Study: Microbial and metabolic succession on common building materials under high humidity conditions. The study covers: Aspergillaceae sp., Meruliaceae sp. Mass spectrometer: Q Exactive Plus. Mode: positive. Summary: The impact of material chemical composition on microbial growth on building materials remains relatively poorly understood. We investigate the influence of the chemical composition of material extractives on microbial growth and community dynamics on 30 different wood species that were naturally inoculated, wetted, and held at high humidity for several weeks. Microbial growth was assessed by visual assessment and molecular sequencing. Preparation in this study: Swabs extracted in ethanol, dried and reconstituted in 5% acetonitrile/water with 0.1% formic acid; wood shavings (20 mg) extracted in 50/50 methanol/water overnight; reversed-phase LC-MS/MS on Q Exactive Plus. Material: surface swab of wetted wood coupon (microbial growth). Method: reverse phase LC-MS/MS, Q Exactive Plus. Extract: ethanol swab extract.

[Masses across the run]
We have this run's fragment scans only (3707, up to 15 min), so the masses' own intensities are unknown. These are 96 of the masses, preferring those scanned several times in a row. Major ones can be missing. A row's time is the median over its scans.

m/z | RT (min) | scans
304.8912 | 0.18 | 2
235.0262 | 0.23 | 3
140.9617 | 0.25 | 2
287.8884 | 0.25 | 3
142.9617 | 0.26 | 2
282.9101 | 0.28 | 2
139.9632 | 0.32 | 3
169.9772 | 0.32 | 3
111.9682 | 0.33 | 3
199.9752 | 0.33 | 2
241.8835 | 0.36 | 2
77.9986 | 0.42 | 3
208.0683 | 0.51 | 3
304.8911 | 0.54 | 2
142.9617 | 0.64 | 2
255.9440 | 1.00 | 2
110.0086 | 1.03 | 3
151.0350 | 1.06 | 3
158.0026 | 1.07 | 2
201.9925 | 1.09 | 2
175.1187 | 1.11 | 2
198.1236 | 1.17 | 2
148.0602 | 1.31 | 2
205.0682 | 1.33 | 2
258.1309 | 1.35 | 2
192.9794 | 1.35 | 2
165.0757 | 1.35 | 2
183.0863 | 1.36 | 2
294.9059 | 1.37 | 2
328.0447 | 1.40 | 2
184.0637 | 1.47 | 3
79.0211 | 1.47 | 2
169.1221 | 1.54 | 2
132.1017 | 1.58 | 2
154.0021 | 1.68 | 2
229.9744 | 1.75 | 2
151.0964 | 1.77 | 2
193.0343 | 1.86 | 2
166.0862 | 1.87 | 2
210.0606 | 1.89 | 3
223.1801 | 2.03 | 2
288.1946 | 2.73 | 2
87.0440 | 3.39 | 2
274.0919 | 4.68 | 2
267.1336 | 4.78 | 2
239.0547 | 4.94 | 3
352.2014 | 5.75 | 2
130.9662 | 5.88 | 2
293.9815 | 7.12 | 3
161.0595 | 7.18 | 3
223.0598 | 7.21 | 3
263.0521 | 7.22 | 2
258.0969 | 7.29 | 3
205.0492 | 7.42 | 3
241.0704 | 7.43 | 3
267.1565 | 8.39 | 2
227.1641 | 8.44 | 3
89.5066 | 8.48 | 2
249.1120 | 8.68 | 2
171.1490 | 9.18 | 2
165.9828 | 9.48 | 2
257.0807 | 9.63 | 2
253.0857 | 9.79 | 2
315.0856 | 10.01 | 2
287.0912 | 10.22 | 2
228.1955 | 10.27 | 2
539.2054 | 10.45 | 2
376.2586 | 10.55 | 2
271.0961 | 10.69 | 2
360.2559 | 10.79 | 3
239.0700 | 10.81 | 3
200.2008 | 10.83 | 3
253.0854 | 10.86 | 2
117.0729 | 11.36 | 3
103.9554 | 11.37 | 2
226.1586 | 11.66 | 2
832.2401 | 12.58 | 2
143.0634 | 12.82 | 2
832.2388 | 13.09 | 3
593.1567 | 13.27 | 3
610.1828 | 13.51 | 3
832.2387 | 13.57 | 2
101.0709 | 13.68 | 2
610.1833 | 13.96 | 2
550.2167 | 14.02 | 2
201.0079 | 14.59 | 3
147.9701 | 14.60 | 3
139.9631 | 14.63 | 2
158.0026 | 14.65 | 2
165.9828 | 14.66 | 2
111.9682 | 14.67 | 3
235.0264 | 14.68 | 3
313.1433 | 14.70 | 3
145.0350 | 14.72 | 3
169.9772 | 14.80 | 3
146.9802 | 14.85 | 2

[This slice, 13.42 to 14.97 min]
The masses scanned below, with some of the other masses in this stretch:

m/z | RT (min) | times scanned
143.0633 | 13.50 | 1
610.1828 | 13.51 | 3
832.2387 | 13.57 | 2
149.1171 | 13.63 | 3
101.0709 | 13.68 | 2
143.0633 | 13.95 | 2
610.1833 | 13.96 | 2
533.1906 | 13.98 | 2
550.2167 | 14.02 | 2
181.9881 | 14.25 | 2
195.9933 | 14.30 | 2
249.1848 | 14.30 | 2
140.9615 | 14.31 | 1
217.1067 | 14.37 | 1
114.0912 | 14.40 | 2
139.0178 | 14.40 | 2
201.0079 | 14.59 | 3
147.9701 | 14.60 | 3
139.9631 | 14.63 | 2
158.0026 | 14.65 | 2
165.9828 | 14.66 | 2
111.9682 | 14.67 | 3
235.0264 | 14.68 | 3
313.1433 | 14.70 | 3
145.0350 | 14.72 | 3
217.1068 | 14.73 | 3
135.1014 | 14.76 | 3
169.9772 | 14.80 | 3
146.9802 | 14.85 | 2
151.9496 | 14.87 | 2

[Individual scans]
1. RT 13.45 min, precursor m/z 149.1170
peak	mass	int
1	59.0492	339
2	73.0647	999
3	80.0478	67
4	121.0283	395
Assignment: C7H17O3+; most likely C7H16O3 as [M+H]+. No structure assigned. Class: Organooxygen compounds.
Possible structures for C7H16O3 [M+H]+ (probability): 21% 1-(1-methoxypropan-2-yloxy)propan-2-ol, COCC(C)OCC(C)O; 3% 2-(2-methoxypropoxy)propan-1-ol, COC(C)COC(C)CO; 76% none of these

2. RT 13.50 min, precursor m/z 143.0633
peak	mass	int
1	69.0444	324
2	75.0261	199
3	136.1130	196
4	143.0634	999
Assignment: C6H11N2S+; most likely C6H10N2S as [M+H]+. No structure assigned.
Possible structures for C6H10N2S [M+H]+ (probability): 37% 1-(2-methylsulfanylethyl)imidazole, CSCCn1ccnc1; 12% 3-imidazol-1-ylpropane-1-thiol, SCCCn1ccnc1; 10% 1-imidazol-1-ylpropane-2-thiol, CC(S)Cn1ccnc1; 41% none of these

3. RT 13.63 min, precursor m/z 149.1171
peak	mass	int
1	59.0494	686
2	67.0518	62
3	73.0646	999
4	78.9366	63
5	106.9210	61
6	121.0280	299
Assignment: C7H17O3+; most likely C7H16O3 as [M+H]+. No structure assigned. Class: Organooxygen compounds.
Possible structures for C7H16O3 [M+H]+ (probability): 21% 1-(1-methoxypropan-2-yloxy)propan-2-ol, COCC(C)OCC(C)O; 3% 2-(2-methoxypropoxy)propan-1-ol, COC(C)COC(C)CO; 76% none of these

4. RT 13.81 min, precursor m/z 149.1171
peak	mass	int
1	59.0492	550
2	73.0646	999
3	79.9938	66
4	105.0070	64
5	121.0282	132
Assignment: C7H17O3+; most likely C7H16O3 as [M+H]+. No structure assigned. Class: Organooxygen compounds.
Possible structures for C7H16O3 [M+H]+ (probability): 21% 1-(1-methoxypropan-2-yloxy)propan-2-ol, COCC(C)OCC(C)O; 3% 2-(2-methoxypropoxy)propan-1-ol, COC(C)COC(C)CO; 76% none of these

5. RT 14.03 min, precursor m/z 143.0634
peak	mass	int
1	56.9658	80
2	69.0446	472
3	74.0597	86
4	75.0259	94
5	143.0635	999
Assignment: C6H11N2S+; most likely C6H10N2S as [M+H]+. No structure assigned.
Possible structures for C6H10N2S [M+H]+ (probability): 9% 2-pyrazol-1-ylpropane-2-thiol, CC(C)(S)n1cccn1; 5% 2-imidazol-1-ylpropane-2-thiol, CC(C)(S)n1ccnc1; 4% 3-imidazol-1-ylpropane-1-thiol, SCCCn1ccnc1; 82% none of these

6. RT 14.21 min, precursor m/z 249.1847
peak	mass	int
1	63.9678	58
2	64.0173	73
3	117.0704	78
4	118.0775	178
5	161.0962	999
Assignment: Composition C16H25O2+; not identified further.
Possible structures for C16H24O2 [M+H]+ (probability): 14% 2,5-bis(2-methylbutan-2-yl)cyclohexa-2,5-diene-1,4-dione, CCC(C)(C)C1=CC(=O)C(C(C)(C)CC)=CC1=O; 86% none of these

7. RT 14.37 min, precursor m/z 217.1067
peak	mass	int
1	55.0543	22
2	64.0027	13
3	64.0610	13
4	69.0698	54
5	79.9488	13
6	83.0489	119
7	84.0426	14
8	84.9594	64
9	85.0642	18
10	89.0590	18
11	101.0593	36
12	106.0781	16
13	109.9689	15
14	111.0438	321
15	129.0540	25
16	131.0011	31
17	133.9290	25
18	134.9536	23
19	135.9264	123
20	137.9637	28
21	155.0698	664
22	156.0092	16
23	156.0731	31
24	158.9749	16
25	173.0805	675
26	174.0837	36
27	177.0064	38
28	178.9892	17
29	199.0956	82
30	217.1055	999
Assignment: Composition C10H17O5+; not identified further.

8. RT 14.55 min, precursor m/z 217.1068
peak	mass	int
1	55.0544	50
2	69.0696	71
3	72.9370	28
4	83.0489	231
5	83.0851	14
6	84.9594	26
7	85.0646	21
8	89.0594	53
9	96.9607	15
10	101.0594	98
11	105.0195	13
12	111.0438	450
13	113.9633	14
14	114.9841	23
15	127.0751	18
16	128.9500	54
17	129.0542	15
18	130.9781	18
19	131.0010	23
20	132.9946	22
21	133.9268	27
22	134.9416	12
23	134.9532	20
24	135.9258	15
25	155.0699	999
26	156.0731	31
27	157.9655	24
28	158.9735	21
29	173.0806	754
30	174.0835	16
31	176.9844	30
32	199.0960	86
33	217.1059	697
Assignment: Composition C10H17O5+; not identified further.

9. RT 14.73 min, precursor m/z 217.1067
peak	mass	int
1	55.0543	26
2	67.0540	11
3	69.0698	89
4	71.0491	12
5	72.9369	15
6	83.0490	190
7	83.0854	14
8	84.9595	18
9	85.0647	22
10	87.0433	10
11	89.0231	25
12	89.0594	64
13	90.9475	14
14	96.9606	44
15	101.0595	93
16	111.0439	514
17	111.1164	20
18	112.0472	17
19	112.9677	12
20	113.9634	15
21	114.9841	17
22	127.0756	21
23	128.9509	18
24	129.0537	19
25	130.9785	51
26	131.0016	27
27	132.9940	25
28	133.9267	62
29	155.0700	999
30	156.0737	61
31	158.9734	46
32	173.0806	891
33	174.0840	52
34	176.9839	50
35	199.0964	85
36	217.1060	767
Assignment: Composition C10H17O5+; not identified further.

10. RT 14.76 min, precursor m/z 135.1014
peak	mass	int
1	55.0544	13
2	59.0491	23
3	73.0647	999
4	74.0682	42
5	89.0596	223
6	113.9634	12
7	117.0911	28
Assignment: Composition C6H15O3+; not identified further. Class: Organooxygen compounds.

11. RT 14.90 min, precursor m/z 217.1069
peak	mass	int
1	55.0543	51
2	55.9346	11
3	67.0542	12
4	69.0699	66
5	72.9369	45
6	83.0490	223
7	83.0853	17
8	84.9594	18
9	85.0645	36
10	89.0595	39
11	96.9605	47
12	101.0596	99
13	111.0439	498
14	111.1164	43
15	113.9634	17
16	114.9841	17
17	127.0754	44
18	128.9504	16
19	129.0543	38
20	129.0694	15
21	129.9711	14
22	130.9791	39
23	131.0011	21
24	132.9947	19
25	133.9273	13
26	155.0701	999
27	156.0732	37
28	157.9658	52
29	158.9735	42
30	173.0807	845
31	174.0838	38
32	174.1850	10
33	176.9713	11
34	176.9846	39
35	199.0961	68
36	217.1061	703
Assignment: Composition C10H17O5+; not identified further.

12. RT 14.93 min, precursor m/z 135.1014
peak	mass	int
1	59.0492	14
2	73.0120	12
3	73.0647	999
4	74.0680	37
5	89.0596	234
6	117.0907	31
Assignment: Composition C6H15O3+; not identified further. Class: Organooxygen compounds.

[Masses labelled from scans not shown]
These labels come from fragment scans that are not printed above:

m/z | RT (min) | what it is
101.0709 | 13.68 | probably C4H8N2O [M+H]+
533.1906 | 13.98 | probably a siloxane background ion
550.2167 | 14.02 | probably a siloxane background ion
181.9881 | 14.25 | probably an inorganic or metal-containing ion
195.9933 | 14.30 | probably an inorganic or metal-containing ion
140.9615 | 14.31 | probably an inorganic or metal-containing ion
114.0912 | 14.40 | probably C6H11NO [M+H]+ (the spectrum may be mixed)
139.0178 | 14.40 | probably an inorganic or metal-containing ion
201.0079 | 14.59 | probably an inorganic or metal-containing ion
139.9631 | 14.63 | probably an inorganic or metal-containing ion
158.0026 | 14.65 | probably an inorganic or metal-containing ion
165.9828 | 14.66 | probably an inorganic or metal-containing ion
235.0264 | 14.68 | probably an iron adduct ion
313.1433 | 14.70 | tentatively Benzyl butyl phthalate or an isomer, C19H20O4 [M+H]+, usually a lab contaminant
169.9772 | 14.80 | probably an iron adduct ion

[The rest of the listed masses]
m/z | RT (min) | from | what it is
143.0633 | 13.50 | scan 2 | probably C6H10N2S [M+H]+
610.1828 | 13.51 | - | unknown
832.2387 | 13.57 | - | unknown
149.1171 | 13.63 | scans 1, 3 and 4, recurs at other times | probably C7H16O3 [M+H]+ (perhaps background, or a peak's tail)
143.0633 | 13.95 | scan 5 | probably C6H10N2S [M+H]+
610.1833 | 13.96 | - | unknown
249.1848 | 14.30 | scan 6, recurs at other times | C16H25O2+ (perhaps background, or a peak's tail)
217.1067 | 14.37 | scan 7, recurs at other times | C10H17O5+ (perhaps background, or a peak's tail)
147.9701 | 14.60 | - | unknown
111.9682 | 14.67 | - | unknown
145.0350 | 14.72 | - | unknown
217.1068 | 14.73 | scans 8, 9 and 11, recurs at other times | C10H17O5+ (perhaps background, or a peak's tail)
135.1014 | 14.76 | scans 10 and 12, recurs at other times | C6H15O3+ (perhaps background, or a peak's tail)
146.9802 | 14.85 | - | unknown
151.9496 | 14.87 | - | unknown